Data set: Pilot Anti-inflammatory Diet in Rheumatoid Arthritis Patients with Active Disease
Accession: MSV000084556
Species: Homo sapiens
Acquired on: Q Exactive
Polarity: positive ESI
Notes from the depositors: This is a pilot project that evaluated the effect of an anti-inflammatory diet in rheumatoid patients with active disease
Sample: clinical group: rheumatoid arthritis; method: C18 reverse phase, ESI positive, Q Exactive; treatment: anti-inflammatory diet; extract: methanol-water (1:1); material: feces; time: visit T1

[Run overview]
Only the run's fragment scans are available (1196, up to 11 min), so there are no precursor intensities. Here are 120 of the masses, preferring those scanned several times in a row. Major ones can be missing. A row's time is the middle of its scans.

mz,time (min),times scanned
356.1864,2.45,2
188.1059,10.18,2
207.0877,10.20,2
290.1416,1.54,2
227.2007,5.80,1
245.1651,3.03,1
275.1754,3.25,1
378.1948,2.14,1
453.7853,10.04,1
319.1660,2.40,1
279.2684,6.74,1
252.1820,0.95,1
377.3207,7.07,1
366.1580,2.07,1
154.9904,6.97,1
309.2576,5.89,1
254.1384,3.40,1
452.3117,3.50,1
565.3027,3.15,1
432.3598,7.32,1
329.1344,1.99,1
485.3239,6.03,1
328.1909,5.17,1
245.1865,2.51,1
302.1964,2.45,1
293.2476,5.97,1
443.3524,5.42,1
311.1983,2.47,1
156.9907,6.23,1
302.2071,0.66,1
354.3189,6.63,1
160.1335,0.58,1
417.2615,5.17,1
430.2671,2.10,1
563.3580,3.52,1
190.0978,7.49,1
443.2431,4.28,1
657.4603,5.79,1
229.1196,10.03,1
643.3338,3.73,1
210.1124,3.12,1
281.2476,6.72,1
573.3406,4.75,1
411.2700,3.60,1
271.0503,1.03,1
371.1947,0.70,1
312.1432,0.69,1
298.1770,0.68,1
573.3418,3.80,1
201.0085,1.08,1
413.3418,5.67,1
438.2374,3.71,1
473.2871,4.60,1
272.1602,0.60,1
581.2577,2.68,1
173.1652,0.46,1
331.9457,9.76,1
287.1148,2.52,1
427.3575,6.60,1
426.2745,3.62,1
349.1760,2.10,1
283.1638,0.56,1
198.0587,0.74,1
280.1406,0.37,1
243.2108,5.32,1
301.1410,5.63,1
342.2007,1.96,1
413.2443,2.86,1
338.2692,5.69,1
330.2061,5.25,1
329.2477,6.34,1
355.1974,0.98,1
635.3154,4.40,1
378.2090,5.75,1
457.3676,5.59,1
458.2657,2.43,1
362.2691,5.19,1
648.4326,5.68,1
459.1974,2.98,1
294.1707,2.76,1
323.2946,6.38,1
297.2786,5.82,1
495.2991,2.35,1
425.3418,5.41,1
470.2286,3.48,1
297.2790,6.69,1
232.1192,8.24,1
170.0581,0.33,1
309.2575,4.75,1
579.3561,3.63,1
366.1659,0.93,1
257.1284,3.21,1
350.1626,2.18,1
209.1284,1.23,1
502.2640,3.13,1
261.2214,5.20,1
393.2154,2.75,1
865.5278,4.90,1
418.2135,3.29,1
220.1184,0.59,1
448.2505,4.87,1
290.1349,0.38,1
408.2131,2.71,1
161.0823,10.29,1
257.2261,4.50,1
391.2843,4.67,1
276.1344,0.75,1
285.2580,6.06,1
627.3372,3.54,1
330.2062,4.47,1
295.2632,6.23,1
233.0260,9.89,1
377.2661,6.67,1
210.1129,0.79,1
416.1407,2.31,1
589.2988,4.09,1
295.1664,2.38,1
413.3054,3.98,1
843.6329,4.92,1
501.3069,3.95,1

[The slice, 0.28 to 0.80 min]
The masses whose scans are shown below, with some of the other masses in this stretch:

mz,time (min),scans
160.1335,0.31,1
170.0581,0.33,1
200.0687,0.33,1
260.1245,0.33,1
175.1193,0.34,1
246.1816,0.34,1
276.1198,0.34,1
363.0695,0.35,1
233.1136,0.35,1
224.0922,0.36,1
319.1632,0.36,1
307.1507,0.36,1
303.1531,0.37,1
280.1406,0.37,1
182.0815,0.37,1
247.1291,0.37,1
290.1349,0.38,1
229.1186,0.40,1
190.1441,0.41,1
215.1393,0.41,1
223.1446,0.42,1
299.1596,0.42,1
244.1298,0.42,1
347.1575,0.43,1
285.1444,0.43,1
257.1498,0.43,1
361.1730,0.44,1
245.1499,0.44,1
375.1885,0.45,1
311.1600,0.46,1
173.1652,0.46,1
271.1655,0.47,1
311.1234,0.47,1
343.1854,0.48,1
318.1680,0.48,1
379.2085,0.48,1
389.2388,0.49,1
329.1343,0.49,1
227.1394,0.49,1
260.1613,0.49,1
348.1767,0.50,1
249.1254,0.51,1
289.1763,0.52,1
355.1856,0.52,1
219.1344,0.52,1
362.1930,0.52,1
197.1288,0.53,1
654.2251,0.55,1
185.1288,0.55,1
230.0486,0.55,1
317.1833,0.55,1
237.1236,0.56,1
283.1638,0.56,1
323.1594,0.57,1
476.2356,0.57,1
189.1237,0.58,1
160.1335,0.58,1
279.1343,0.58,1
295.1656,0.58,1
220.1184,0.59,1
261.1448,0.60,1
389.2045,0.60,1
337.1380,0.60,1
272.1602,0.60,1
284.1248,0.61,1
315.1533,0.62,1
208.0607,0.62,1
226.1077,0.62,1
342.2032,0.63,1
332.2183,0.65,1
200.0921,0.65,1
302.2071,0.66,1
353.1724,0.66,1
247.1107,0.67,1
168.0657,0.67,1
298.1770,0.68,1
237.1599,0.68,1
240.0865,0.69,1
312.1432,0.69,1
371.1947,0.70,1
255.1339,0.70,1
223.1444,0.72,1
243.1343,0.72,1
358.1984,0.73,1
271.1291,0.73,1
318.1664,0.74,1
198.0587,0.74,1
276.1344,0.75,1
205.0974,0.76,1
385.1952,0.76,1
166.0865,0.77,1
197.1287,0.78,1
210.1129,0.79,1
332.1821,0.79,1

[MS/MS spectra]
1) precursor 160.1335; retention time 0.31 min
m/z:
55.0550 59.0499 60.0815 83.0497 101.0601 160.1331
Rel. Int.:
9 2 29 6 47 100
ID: Composition C8H18NO2+; not identified further. (p = 1.00).
Peak assignments: m/z 55.0550 C4H7+; m/z 60.0815 C3H10N+; m/z 83.0497 C5H7O+; m/z 101.0601 C5H9O2+ loss of C3H9N; m/z 160.1331 C8H18NO2+ precursor

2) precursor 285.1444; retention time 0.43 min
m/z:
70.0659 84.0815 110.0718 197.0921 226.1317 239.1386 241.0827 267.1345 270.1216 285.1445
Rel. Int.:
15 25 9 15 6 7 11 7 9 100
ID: Ion C13H21N2O5+, likely [M+H]+ of C13H20N2O5; structure open. (p = 0.76).
Peak assignments: m/z 70.0659 C4H8N+; m/z 84.0815 C5H10N+; m/z 197.0921 C9H13N2O3+ loss of C4H8O2; m/z 226.1317 C11H18N2O3+•; m/z 241.0827 C10H13N2O5+ loss of C3H8; m/z 267.1345 C13H19N2O4+ loss of H2O; m/z 270.1216 C12H18N2O5+•; m/z 285.1445 C13H21N2O5+ precursor

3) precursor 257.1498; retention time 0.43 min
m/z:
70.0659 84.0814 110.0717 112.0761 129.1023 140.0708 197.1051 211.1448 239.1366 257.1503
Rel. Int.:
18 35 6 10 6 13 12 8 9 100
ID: Tentative composition C12H21N2O4+. (p = 0.80).
Peak assignments: m/z 70.0659 C4H8N+; m/z 84.0814 C5H10N+; m/z 112.0761 C6H10NO+; m/z 129.1023 C6H13N2O+; m/z 140.0708 C7H10NO2+; m/z 197.1051 C10H15NO3+•; m/z 211.1448 C11H19N2O2+ loss of CH2O2; m/z 257.1503 C12H21N2O4+ precursor

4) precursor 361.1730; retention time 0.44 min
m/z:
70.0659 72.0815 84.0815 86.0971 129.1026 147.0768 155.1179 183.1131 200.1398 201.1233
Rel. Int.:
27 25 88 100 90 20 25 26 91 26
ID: Ion C14H25N4O7+, likely [M+H]+ of C14H24N4O7; structure open. (p = 0.93).
Peak assignments: m/z 70.0659 C4H8N+; m/z 72.0815 C4H10N+; m/z 84.0815 C5H10N+; m/z 86.0971 C5H12N+; m/z 129.1026 C6H13N2O+; m/z 147.0768 C5H11N2O3+; m/z 155.1179 C8H15N2O+; m/z 183.1131 C9H15N2O2+; m/z 200.1398 C9H18N3O2+; m/z 201.1233 C9H17N2O3+

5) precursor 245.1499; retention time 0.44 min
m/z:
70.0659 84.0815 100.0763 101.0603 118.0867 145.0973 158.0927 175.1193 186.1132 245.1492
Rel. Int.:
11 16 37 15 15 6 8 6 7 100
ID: Composition C11H21N2O4+; not identified further. This ion alone may not settle the call. (p = 0.92).
Peak assignments: m/z 70.0659 C4H8N+; m/z 84.0815 C5H10N+; m/z 100.0763 C5H10NO+; m/z 101.0603 C5H9O2+; m/z 118.0867 C5H12NO2+; m/z 145.0973 C6H13N2O2+; m/z 186.1132 C9H16NO3+ loss of C2H5NO; m/z 245.1492 C11H21N2O4+ precursor

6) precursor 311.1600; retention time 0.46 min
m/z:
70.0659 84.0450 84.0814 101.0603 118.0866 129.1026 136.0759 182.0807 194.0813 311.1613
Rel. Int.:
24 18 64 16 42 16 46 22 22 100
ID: Ion C15H23N2O5+, likely [M+H]+ of C15H22N2O5; structure open. (p = 0.71).
Peak assignments: m/z 70.0659 C4H8N+; m/z 84.0450 C4H6NO+; m/z 84.0814 C5H10N+; m/z 101.0603 C5H9O2+; m/z 118.0866 C5H12NO2+; m/z 129.1026 C6H13N2O+; m/z 136.0759 C8H10NO+; m/z 194.0813 C10H12NO3+; m/z 311.1613 C15H23N2O5+ precursor

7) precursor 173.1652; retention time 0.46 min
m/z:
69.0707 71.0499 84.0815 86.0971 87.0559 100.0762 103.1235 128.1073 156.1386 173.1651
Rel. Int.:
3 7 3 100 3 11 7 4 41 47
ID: Ion C9H21N2O+, likely [M+H]+ of C9H20N2O; structure open. (p = 0.99).
Peak assignments: m/z 71.0499 C4H7O+; m/z 86.0971 C5H12N+ loss of C4H9NO; m/z 100.0762 C5H10NO+ loss of C4H11N; m/z 103.1235 C5H15N2+ loss of C4H6O; m/z 156.1386 C9H18NO+ loss of NH3; m/z 173.1651 C9H21N2O+ precursor
Ranked candidates for C9H20N2O [M+H]+: N-(5-aminopentyl)butanamide, CCCC(=O)NCCCCCN (in silico): 11%; N-(5-aminopentyl)-2-methylpropanamide, CC(C)C(=O)NCCCCCN: 5%; something else: 84%

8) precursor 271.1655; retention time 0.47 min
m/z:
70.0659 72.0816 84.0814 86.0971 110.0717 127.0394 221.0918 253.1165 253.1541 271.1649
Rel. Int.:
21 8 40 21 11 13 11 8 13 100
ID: Tentative composition C13H23N2O4+. (p = 0.80).
Peak assignments: m/z 70.0659 C4H8N+; m/z 72.0816 C4H10N+; m/z 84.0814 C5H10N+; m/z 86.0971 C5H12N+; m/z 127.0394 C6H7O3+; m/z 271.1649 C13H23N2O4+ precursor

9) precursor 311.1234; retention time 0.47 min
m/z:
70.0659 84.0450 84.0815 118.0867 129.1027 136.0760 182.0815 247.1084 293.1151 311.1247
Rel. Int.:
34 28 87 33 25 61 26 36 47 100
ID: Composition C14H19N2O6+; not identified further. (p = 0.98).
Peak assignments: m/z 70.0659 C4H8N+; m/z 84.0450 C4H6NO+; m/z 84.0815 C5H10N+; m/z 118.0867 C5H12NO2+; m/z 129.1027 C6H13N2O+; m/z 136.0760 C8H10NO+; m/z 182.0815 C9H12NO3+; m/z 247.1084 C13H15N2O3+ loss of CH2O2 + H2O; m/z 293.1151 C14H17N2O5+ loss of H2O; m/z 311.1247 C14H19N2O6+ precursor

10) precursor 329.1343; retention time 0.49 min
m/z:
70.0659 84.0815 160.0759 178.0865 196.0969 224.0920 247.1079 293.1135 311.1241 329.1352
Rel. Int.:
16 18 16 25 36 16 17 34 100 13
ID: Ion C14H21N2O7+, likely [M+H]+ of C14H20N2O7; structure open. (p = 0.95).
Peak assignments: m/z 70.0659 C4H8N+; m/z 84.0815 C5H10N+; m/z 160.0759 C10H10NO+; m/z 178.0865 C10H12NO2+; m/z 196.0969 C10H14NO3+; m/z 224.0920 C11H14NO4+; m/z 247.1079 C13H15N2O3+; m/z 293.1135 C14H17N2O5+ loss of 2 H2O; m/z 311.1241 C14H19N2O6+ loss of H2O; m/z 329.1352 C14H21N2O7+ precursor

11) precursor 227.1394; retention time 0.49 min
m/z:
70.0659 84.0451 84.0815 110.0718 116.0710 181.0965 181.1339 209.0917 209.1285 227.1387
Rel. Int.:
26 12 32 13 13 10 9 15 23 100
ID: Composition C11H19N2O3+; not identified further. (p = 0.95).
Peak assignments: m/z 70.0659 C4H8N+; m/z 84.0451 C4H6NO+; m/z 84.0815 C5H10N+; m/z 116.0710 C5H10NO2+; m/z 181.1339 C10H17N2O+ loss of CH2O2; m/z 209.1285 C11H17N2O2+ loss of H2O; m/z 227.1387 C11H19N2O3+ precursor

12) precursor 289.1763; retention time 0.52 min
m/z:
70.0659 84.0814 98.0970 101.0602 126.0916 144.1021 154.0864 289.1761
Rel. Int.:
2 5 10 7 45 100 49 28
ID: Ion C13H25N2O5+, likely [M+H]+ of C13H24N2O5; structure open. (p = 0.95).
Peak assignments: m/z 84.0814 C5H10N+; m/z 98.0970 C6H12N+; m/z 101.0602 C5H9O2+; m/z 126.0916 C7H12NO+; m/z 144.1021 C7H14NO2+; m/z 154.0864 C8H12NO2+; m/z 289.1761 C13H25N2O5+ precursor

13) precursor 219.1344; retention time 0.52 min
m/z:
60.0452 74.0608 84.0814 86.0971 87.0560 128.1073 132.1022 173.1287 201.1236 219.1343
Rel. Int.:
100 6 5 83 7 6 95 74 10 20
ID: Level 2: Serylleucine | C9H18N2O4 | [M+H]+ | CC(C)CC(NC(=O)C(N)CO)C(=O)O Could also be Ser-Ile (CCC(C)C(NC(=O)C(N)CO)C(=O)O).
Peak assignments: m/z 60.0452 C2H6NO+; m/z 74.0608 C3H8NO+; m/z 84.0814 C5H10N+; m/z 86.0971 C5H12N+; m/z 87.0560 C3H7N2O+; m/z 128.1073 C7H14NO+ loss of C2H5NO3; m/z 132.1022 C6H14NO2+ loss of C3H5NO2; m/z 173.1287 C8H17N2O2+ loss of CH2O2; m/z 201.1236 C9H17N2O3+ loss of H2O; m/z 219.1343 C9H19N2O4+ precursor

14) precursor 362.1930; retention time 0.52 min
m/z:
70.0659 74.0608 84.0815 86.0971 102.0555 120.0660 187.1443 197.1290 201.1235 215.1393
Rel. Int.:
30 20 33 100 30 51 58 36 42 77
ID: Ion C15H28N3O7+, likely [M+H]+ of C15H27N3O7; structure open. (p = 0.97).
Peak assignments: m/z 70.0659 C4H8N+; m/z 74.0608 C3H8NO+; m/z 84.0815 C5H10N+; m/z 86.0971 C5H12N+; m/z 102.0555 C4H8NO2+; m/z 120.0660 C4H10NO3+; m/z 187.1443 C9H19N2O2+; m/z 197.1290 C10H17N2O2+; m/z 201.1235 C9H17N2O3+; m/z 215.1393 C10H19N2O3+
Ranked candidates for C15H27N3O7 [M+H]+: Leu-Thr-Glu, CC(C)CC(N)C(=O)NC(C(=O)NC(CCC(=O)O)C(=O)O)C(C)O: 12%; Ile-Thr-Glu, CCC(C)C(N)C(=O)NC(C(=O)NC(CCC(=O)O)C(=O)O)C(C)O: 9%; something else: 79%

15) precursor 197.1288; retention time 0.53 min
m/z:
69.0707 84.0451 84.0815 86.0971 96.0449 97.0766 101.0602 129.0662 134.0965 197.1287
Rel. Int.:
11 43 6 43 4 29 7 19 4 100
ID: Composition C10H17N2O2+; not identified further. (p = 1.00).
Peak assignments: m/z 69.0707 C5H9+; m/z 84.0451 C4H6NO+; m/z 84.0815 C5H10N+; m/z 86.0971 C5H12N+; m/z 96.0449 C5H6NO+; m/z 97.0766 C5H9N2+; m/z 101.0602 C5H9O2+ loss of C5H8N2; m/z 129.0662 C5H9N2O2+ loss of C5H8; m/z 134.0965 C9H12N+ loss of CH5NO2; m/z 197.1287 C10H17N2O2+ precursor

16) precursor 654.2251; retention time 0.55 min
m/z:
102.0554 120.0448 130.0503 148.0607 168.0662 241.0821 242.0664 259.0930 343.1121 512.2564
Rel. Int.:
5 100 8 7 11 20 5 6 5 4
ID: Ion C27H36N5O14+, likely [M+H]+ of C27H35N5O14; structure open. (p = 0.93). Likely class: Carboxylic acids and derivatives.
Peak assignments: m/z 102.0554 C4H8NO2+; m/z 120.0448 C7H6NO+; m/z 130.0503 C5H8NO3+; m/z 148.0607 C5H10NO4+; m/z 168.0662 C8H10NO3+; m/z 241.0821 C10H13N2O5+; m/z 242.0664 C10H12NO6+; m/z 259.0930 C10H15N2O6+
Ranked candidates for C27H35N5O14 [M+H]+: Nc1ccc(C(=O)NC(CCC(=O)NC(CCC(=O)NC(CCC(=O)NC(CCC(=O)O)C(=O)O)C(=O)O)C(=O)O)C(=O)O)cc1 (in silico): 22%; something else: 78%

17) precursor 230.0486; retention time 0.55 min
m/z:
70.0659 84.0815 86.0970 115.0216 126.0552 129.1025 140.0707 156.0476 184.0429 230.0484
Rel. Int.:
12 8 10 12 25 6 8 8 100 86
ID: Ion C9H12NO4S+, likely [M+H]+ of C9H11NO4S; structure open. (p = 0.78). Likely class: Carboxylic acids and derivatives.
Peak assignments: m/z 70.0659 C4H8N+; m/z 84.0815 C5H10N+; m/z 115.0216 C5H7OS+; m/z 126.0552 C6H8NO2+; m/z 140.0707 C7H10NO2+ loss of C2H2O2S; m/z 156.0476 C7H10NOS+ loss of C2H2O3; m/z 184.0429 C8H10NO2S+ loss of CH2O2; m/z 230.0484 C9H12NO4S+ precursor
Ranked candidates for C9H11NO4S [M+H]+: CC1=C(C)C(=O)N(C(CS)C(=O)O)C1=O (in silico): 7%; CC1=C(O)C(=O)C2(C)SCC(C(=O)O)N12: 5%; something else: 88%

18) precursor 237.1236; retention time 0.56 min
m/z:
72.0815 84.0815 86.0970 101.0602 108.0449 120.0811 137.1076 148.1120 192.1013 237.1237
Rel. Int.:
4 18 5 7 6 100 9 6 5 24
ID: Composition C12H17N2O3+; not identified further. (p = 0.99).
Peak assignments: m/z 72.0815 C4H10N+; m/z 84.0815 C5H10N+; m/z 86.0970 C5H12N+; m/z 101.0602 C5H9O2+; m/z 108.0449 C6H6NO+; m/z 120.0811 C8H10N+; m/z 137.1076 C8H13N2+; m/z 148.1120 C10H14N+ loss of C2H3NO3; m/z 237.1237 C12H17N2O3+ precursor

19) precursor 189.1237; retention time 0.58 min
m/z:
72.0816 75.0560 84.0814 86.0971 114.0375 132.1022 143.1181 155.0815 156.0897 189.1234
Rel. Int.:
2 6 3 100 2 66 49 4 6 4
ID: Ion C8H17N2O3+, likely [M+H]+ of C8H16N2O3; structure open. (p = 0.98).
Peak assignments: m/z 75.0560 C2H7N2O+; m/z 86.0971 C5H12N+; m/z 132.1022 C6H14NO2+ loss of C2H3NO; m/z 143.1181 C7H15N2O+ loss of CH2O2; m/z 189.1234 C8H17N2O3+ precursor
Ranked candidates for C8H16N2O3 [M+H]+: Gly-Ile, CCC(C)C(NC(=O)CN)C(=O)O: 16%; Gly-Leu, CC(C)CC(NC(=O)CN)C(=O)O: 12%; something else: 72%

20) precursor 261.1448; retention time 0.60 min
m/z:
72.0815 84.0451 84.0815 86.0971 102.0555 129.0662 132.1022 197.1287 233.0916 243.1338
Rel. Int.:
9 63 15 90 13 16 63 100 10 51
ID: Ion C11H21N2O5+, likely [M+H]+ of C11H20N2O5; structure open. (p = 0.96). Likely class: Carboxylic acids and derivatives.
Peak assignments: m/z 72.0815 C4H10N+; m/z 84.0451 C4H6NO+; m/z 84.0815 C5H10N+; m/z 86.0971 C5H12N+; m/z 102.0555 C4H8NO2+; m/z 129.0662 C5H9N2O2+; m/z 132.1022 C6H14NO2+; m/z 197.1287 C10H17N2O2+ loss of CH2O2 + H2O; m/z 243.1338 C11H19N2O4+ loss of H2O
Ranked candidates for C11H20N2O5 [M+H]+: glutamylisoleucine, CCC(C)C(NC(=O)C(N)CCC(=O)O)C(=O)O: 43%; Glu-Leu, CC(C)CC(NC(=O)C(N)CCC(=O)O)C(=O)O: 3%; gamma-Glu-Ile, CCC(C)C(NC(=O)CCC(N)C(=O)O)C(=O)O: 3%; something else: 51%

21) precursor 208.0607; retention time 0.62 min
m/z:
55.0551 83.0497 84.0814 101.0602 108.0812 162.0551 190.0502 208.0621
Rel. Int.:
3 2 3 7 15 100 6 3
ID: Ion C10H10NO4+, likely [M+H]+ of C10H9NO4; structure open. (p = 0.92).
Peak assignments: m/z 108.0812 C7H10N+ loss of C3O4; m/z 162.0551 C9H8NO2+ loss of CH2O2; m/z 190.0502 C10H8NO3+ loss of H2O; m/z 208.0621 C10H10NO4+ precursor

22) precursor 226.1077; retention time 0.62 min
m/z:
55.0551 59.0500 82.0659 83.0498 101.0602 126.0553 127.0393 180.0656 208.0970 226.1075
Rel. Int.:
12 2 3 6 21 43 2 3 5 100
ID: Ion C11H16NO4+, likely [M+H]+ of C11H15NO4; structure open. (p = 0.94).
Peak assignments: m/z 55.0551 C4H7+; m/z 59.0500 C3H7O+; m/z 82.0659 C5H8N+; m/z 83.0498 C5H7O+; m/z 101.0602 C5H9O2+; m/z 126.0553 C6H8NO2+; m/z 127.0393 C6H7O3+ loss of C5H9NO; m/z 180.0656 C9H10NO3+ loss of C2H6O; m/z 208.0970 C11H14NO3+ loss of H2O; m/z 226.1075 C11H16NO4+ precursor
Ranked candidates for C11H15NO4 [M+H]+: 5-(3-hydroxy-2-methyl-4-oxo-1-pyridinyl)pentanoic acid, Cc1c(O)c(=O)ccn1CCCCC(=O)O: 17%; Cc1cc(O)cc(=O)n1CCCCC(=O)O (in silico): 6%; something else: 77%

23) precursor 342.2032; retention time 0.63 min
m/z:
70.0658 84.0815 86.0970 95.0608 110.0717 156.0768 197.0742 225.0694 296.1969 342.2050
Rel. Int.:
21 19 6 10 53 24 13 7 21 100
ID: Tentative composition C16H28N3O5+. This ion alone may not settle the call. (p = 0.52).
Peak assignments: m/z 70.0658 C4H8N+; m/z 84.0815 C5H10N+; m/z 86.0970 C5H12N+; m/z 95.0608 C5H7N2+; m/z 110.0717 C5H8N3+; m/z 156.0768 C6H10N3O2+; m/z 296.1969 C15H26N3O3+ loss of CH2O2; m/z 342.2050 C16H28N3O5+ precursor

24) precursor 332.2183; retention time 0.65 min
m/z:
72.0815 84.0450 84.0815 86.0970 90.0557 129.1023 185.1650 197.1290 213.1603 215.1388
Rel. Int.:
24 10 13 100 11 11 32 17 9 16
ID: Ion C15H30N3O5+, likely [M+H]+ of C15H29N3O5; structure open. (p = 0.95).
Peak assignments: m/z 72.0815 C4H10N+; m/z 84.0450 C4H6NO+; m/z 84.0815 C5H10N+; m/z 86.0970 C5H12N+; m/z 90.0557 C3H8NO2+; m/z 129.1023 C6H13N2O+; m/z 185.1650 C10H21N2O+; m/z 197.1290 C10H17N2O2+; m/z 213.1603 C11H21N2O2+; m/z 215.1388 C10H19N2O3+
Ranked candidates for C15H29N3O5 [M+H]+: Ile-Ile-Ser, CCC(C)C(N)C(=O)NC(C(=O)NC(CO)C(=O)O)C(C)CC: 9%; Ile-Leu-Ser, CCC(C)C(N)C(=O)NC(CC(C)C)C(=O)NC(CO)C(=O)O: 8%; Leu-Ile-Ser, CCC(C)C(NC(=O)C(N)CC(C)C)C(=O)NC(CO)C(=O)O: 7%; Leu-Leu-Ser, CC(C)CC(N)C(=O)NC(CC(C)C)C(=O)NC(CO)C(=O)O: 5%; something else: 71%

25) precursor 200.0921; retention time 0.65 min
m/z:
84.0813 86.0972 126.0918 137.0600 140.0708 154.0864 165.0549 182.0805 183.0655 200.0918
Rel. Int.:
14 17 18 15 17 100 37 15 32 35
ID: Composition C9H14NO4+; not identified further. A better scan would help confirm this. (p = 0.97).
Peak assignments: m/z 84.0813 C5H10N+; m/z 86.0972 C5H12N+; m/z 126.0918 C7H12NO+ loss of C2H2O3; m/z 137.0600 C8H9O2+ loss of CH5NO2; m/z 140.0708 C7H10NO2+ loss of C2H4O2; m/z 154.0864 C8H12NO2+ loss of CH2O2; m/z 165.0549 C9H9O3+ loss of H2O + NH3; m/z 183.0655 C9H11O4+ loss of NH3; m/z 200.0918 C9H14NO4+ precursor

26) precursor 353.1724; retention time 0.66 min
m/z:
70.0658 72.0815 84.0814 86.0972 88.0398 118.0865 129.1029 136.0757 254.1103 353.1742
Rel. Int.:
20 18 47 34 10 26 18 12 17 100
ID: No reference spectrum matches. Formula candidates: C18H21N6O2+ 0.34. Low-mass fragments fit 129.1029 C6H13N2O+, 118.0865 C5H12NO2+, 88.0398 C3H6NO2+, 86.0972 C5H12N+, 84.0814 C5H10N+, 72.0815 C4H10N+, 70.0658 C4H8N+. Possible markers: 86.0972 (leucine or isoleucine immonium), 84.0814 (lysine or pipecolate immonium), 70.0658 (proline immonium).

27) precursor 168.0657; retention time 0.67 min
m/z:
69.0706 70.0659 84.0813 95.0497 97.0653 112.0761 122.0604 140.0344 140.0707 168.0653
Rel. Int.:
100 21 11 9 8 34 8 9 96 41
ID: Composition C8H10NO3+; not identified further. (p = 0.99).
Peak assignments: m/z 69.0706 C5H9+ loss of C3HNO3; m/z 70.0659 C4H8N+ loss of C4H2O3; m/z 84.0813 C5H10N+ loss of C3O3; m/z 95.0497 C6H7O+ loss of C2H3NO2; m/z 97.0653 C6H9O+ loss of C2HNO2; m/z 112.0761 C6H10NO+ loss of C2O2; m/z 122.0604 C7H8NO+ loss of CH2O2; m/z 140.0344 C6H6NO3+ loss of C2H4; m/z 140.0707 C7H10NO2+ loss of CO; m/z 168.0653 C8H10NO3+ precursor

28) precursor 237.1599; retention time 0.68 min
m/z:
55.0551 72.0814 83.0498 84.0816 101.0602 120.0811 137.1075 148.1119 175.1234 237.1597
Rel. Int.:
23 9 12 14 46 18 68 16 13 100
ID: Composition C13H21N2O2+; not identified further. (p = 0.98).
Peak assignments: m/z 55.0551 C4H7+; m/z 72.0814 C4H10N+; m/z 83.0498 C5H7O+; m/z 84.0816 C5H10N+; m/z 101.0602 C5H9O2+; m/z 120.0811 C8H10N+; m/z 137.1075 C8H13N2+; m/z 148.1119 C10H14N+ loss of C3H7NO2; m/z 175.1234 C11H15N2+ loss of C2H6O2; m/z 237.1597 C13H21N2O2+ precursor

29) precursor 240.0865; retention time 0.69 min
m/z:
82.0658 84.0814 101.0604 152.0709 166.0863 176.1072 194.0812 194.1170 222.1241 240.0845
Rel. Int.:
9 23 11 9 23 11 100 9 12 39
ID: Ion C11H14NO5+, likely [M+H]+ of C11H13NO5; structure open. (p = 0.77).
Peak assignments: m/z 82.0658 C5H8N+; m/z 84.0814 C5H10N+; m/z 101.0604 C5H9O2+; m/z 152.0709 C8H10NO2+ loss of C3H4O3; m/z 166.0863 C9H12NO2+ loss of C2H2O3; m/z 194.0812 C10H12NO3+ loss of CH2O2; m/z 240.0845 C11H14NO5+ precursor

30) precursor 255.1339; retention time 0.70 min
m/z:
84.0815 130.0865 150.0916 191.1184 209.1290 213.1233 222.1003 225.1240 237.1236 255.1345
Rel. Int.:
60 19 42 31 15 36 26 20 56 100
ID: Ion C12H19N2O4+, likely [M+H]+ of C12H18N2O4; structure open. (p = 0.80).
Peak assignments: m/z 84.0815 C5H10N+; m/z 130.0865 C6H12NO2+; m/z 150.0916 C9H12NO+; m/z 191.1184 C11H15N2O+ loss of CH2O2 + H2O; m/z 209.1290 C11H17N2O2+ loss of CH2O2; m/z 213.1233 C10H17N2O3+ loss of C2H2O; m/z 222.1003 C11H14N2O3+•; m/z 225.1240 C11H17N2O3+ loss of CH2O; m/z 237.1236 C12H17N2O3+ loss of H2O; m/z 255.1345 C12H19N2O4+ precursor
Ranked candidates for C12H18N2O4 [M+H]+: Pyridosine, Cc1cc(=O)c(O)cn1CCCCC(N)C(=O)O: 6%; pyrraline, NC(CCCCn1c(C=O)ccc1CO)C(=O)O: 5%; something else: 89%

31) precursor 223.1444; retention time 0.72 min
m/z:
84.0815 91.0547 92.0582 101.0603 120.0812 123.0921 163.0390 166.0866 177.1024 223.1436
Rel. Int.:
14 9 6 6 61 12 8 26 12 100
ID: Composition C12H19N2O2+; not identified further. (p = 0.95).
Peak assignments: m/z 84.0815 C5H10N+; m/z 91.0547 C7H7+; m/z 101.0603 C5H9O2+; m/z 120.0812 C8H10N+; m/z 123.0921 C7H11N2+; m/z 166.0866 C9H12NO2+ loss of C3H7N; m/z 177.1024 C10H13N2O+ loss of C2H6O; m/z 223.1436 C12H19N2O2+ precursor

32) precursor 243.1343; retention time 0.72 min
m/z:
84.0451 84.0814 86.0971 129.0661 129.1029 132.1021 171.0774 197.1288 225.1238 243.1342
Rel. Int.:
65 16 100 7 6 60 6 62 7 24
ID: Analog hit: Pyroglutamylvaline | CC(C)C(NC(=O)C1CCC(=O)N1)C(=O)O | [M+H]+ | delta +14.0157 | +CH2. So [M+H]+ of C11H18N2O4. Probably one more CH2 (methylated form or homolog); the site is not known. Treat the relationship as a lead only.
Peak assignments: m/z 84.0451 C4H6NO+; m/z 84.0814 C5H10N+; m/z 86.0971 C5H12N+; m/z 129.0661 C5H9N2O2+; m/z 132.1021 C6H14NO2+; m/z 197.1288 C10H17N2O2+ loss of CH2O2; m/z 225.1238 C11H17N2O3+ loss of H2O; m/z 243.1342 C11H19N2O4+ precursor

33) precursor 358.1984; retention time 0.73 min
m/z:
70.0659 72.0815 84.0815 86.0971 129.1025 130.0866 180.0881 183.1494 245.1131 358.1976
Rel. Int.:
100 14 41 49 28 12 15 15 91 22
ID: Tentatively Ile-Pro-Glu, CCC(C)C(N)C(=O)N1CCCC1C(=O)NC(CCC(=O)O)C(=O)O or a related isomer (C16H27N3O6, [M+H]+). (p = 0.52).
Peak assignments: m/z 70.0659 C4H8N+; m/z 72.0815 C4H10N+; m/z 84.0815 C5H10N+; m/z 86.0971 C5H12N+; m/z 129.1025 C6H13N2O+; m/z 130.0866 C6H12NO2+; m/z 180.0881 C6H14NO5+; m/z 183.1494 C10H19N2O+; m/z 245.1131 C10H17N2O5+; m/z 358.1976 C16H28N3O6+ precursor
Ranked candidates for C16H27N3O6 [M+H]+: Ile-Pro-Glu, CCC(C)C(N)C(=O)N1CCCC1C(=O)NC(CCC(=O)O)C(=O)O: 13%; Leu-Pro-Glu, CC(C)CC(N)C(=O)N1CCCC1C(=O)NC(CCC(=O)O)C(=O)O: 10%; something else: 77%

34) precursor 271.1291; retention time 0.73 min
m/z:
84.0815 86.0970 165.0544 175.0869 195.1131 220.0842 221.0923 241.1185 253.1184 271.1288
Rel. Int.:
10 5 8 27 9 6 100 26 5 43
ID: Ion C12H19N2O5+, likely [M+H]+ of C12H18N2O5; structure open. (p = 0.77).
Peak assignments: m/z 84.0815 C5H10N+; m/z 86.0970 C5H12N+; m/z 165.0544 C9H9O3+; m/z 175.0869 C10H11N2O+; m/z 195.1131 C10H15N2O2+ loss of C2H4O3; m/z 221.0923 C11H13N2O3+; m/z 241.1185 C11H17N2O4+ loss of CH2O; m/z 253.1184 C12H17N2O4+ loss of H2O; m/z 271.1288 C12H19N2O5+ precursor

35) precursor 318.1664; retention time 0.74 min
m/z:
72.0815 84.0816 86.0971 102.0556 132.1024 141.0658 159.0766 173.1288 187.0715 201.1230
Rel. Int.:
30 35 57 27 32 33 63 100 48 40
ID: Ion C13H24N3O6+, likely [M+H]+ of C13H23N3O6; structure open. (p = 0.95).
Peak assignments: m/z 72.0815 C4H10N+; m/z 84.0816 C5H10N+; m/z 86.0971 C5H12N+; m/z 102.0556 C4H8NO2+; m/z 132.1024 C6H14NO2+; m/z 141.0658 C6H9N2O2+; m/z 159.0766 C6H11N2O3+; m/z 173.1288 C8H17N2O2+; m/z 187.0715 C7H11N2O4+; m/z 201.1230 C9H17N2O3+

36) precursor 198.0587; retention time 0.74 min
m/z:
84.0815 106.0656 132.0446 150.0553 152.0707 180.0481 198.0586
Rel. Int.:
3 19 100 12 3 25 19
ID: Tentative composition C9H12NO2S+. (p = 0.60).
Peak assignments: m/z 106.0656 C7H8N+ loss of C2H4O2S; m/z 132.0446 C8H6NO+; m/z 150.0553 C8H8NO2+ loss of CH4S; m/z 180.0481 C9H10NOS+ loss of H2O; m/z 198.0586 C9H12NO2S+ precursor

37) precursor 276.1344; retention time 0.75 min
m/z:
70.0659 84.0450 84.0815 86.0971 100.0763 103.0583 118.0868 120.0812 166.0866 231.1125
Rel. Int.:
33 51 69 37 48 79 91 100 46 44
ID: Tentatively tryptophylalanine, CC(NC(=O)C(N)Cc1c[nH]c2ccccc12)C(=O)O or a related isomer (C14H17N3O3, [M+H]+). A better scan would help confirm this. (p = 0.58).
Peak assignments: m/z 70.0659 C4H8N+; m/z 84.0450 C4H6NO+; m/z 84.0815 C5H10N+; m/z 86.0971 C5H12N+; m/z 100.0763 C5H10NO+; m/z 118.0868 C5H12NO2+; m/z 120.0812 C8H10N+; m/z 166.0866 C9H12NO2+; m/z 231.1125 C13H15N2O2+ loss of CH3NO

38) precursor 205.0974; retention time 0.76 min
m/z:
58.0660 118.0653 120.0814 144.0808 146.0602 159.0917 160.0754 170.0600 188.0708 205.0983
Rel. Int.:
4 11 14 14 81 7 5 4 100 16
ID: Tryptophan, C11H12N2O2, [M+H]+, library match (level 2). SMILES c12ccccc1c(CC(N)C(=O)O)c[nH]2 Ambiguous: O=C(O)CNCc1c[nH]c2ccccc12 fits too.
Peak assignments: m/z 118.0653 C8H8N+ loss of C3H5NO2; m/z 144.0808 C10H10N+ loss of CH3NO2; m/z 146.0602 C9H8NO+ loss of C2H5NO; m/z 159.0917 C10H11N2+ loss of CH2O2; m/z 160.0754 C10H10NO+ loss of CH3NO; m/z 170.0600 C11H8NO+ loss of H2O + NH3; m/z 188.0708 C11H10NO2+ loss of NH3; m/z 205.0983 C11H13N2O2+ precursor

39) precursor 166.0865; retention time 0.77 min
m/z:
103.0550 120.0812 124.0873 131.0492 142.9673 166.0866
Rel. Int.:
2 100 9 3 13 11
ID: Composition C9H12NO2+; not identified further. May be an in-source fragment. (p = 1.00).
Peak assignments: m/z 120.0812 C8H10N+ loss of CH2O2; m/z 166.0866 C9H12NO2+ precursor

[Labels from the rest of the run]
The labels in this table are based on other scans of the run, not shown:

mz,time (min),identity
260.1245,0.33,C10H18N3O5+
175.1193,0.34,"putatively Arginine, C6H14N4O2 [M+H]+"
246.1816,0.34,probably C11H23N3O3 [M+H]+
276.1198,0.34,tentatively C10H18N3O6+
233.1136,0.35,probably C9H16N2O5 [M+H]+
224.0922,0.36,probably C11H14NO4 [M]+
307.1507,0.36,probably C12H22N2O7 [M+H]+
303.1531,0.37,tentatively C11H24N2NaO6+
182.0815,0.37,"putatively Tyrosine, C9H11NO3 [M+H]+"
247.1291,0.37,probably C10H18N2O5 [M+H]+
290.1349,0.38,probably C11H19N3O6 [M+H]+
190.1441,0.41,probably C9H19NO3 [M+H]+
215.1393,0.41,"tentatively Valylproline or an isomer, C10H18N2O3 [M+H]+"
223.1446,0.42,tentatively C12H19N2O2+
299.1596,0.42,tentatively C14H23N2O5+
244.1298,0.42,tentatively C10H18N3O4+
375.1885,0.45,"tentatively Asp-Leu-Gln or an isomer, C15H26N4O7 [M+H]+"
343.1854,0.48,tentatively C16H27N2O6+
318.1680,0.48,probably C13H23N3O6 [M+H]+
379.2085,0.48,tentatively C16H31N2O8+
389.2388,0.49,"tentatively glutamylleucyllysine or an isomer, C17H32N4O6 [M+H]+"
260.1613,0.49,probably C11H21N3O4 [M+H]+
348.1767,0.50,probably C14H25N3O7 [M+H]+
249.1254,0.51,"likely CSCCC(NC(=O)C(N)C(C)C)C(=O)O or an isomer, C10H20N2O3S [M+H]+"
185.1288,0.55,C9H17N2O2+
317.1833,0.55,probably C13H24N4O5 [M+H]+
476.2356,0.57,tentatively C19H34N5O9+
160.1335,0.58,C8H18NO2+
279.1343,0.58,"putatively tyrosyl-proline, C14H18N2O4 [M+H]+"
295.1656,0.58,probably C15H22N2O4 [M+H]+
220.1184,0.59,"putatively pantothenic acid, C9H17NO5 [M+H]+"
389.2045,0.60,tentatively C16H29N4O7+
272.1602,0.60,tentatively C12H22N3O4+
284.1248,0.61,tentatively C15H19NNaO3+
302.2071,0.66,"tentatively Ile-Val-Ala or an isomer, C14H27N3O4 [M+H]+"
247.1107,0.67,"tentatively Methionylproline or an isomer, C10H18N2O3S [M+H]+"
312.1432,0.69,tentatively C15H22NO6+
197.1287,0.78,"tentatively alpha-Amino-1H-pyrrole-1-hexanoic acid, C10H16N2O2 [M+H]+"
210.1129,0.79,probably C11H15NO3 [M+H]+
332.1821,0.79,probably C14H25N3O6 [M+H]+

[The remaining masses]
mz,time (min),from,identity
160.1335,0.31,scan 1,C8H18NO2+
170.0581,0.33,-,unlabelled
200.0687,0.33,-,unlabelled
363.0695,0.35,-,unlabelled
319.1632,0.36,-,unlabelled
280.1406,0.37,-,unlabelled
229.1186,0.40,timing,probably [M+H-H2O]+ of the molecule that gives 247.1291 (C10H18N2O5)
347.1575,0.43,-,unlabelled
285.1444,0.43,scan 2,probably C13H20N2O5 [M+H]+
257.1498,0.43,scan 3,tentatively C12H21N2O4+
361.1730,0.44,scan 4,probably C14H24N4O7 [M+H]+
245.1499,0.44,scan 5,probably C11H21N2O4+
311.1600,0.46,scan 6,probably C15H22N2O5 [M+H]+
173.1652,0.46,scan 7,probably C9H20N2O [M+H]+
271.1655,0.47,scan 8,tentatively C13H23N2O4+
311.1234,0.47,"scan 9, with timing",probably [M+H-H2O]+ of the molecule that gives 329.1343 (C14H20N2O7)
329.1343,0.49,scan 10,probably C14H20N2O7 [M+H]+
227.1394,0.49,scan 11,C11H19N2O3+
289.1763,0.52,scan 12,probably C13H24N2O5 [M+H]+
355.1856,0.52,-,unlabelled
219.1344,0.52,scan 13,"putatively Serylleucine or an isomer, C9H18N2O4 [M+H]+"
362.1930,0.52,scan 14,probably C15H27N3O7 [M+H]+
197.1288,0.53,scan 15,C10H17N2O2+
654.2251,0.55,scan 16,probably C27H35N5O14 [M+H]+
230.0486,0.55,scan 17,probably C9H11NO4S [M+H]+
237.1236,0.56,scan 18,C12H17N2O3+
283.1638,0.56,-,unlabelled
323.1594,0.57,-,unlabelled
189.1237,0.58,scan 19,probably C8H16N2O3 [M+H]+
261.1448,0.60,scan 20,probably C11H20N2O5 [M+H]+
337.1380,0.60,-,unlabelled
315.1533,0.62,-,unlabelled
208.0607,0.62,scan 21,probably C10H9NO4 [M+H]+
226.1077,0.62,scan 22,probably C11H15NO4 [M+H]+
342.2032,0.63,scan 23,tentatively C16H28N3O5+
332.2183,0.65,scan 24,probably C15H29N3O5 [M+H]+
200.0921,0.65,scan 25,probably C9H14NO4+
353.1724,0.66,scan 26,unlabelled
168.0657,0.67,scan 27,C8H10NO3+
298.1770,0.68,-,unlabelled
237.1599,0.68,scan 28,C13H21N2O2+
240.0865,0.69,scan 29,probably C11H13NO5 [M+H]+
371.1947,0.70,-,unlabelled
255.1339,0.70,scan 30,probably C12H18N2O4 [M+H]+
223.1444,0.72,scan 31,C12H19N2O2+
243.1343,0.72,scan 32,probably C11H18N2O4 [M+H]+
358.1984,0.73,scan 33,"tentatively Ile-Pro-Glu or an isomer, C16H27N3O6 [M+H]+"
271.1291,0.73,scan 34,probably C12H18N2O5 [M+H]+
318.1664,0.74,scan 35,probably C13H23N3O6 [M+H]+
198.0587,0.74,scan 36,tentatively C9H12NO2S+
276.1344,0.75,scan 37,"tentatively tryptophylalanine or an isomer, C14H17N3O3 [M+H]+"
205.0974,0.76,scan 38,"putatively Tryptophan or an isomer, C11H12N2O2 [M+H]+"
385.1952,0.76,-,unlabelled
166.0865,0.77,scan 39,C9H12NO2+

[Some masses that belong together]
- At 0.37 min, 2 masses probably come from one molecule, C10H18N2O5: 247.1291 [M+H]+ and 229.1186 [M+H-H2O]+.
- At 0.49 min, 2 masses probably come from one molecule, C14H20N2O7: 329.1343 [M+H]+ and 311.1234 [M+H-H2O]+.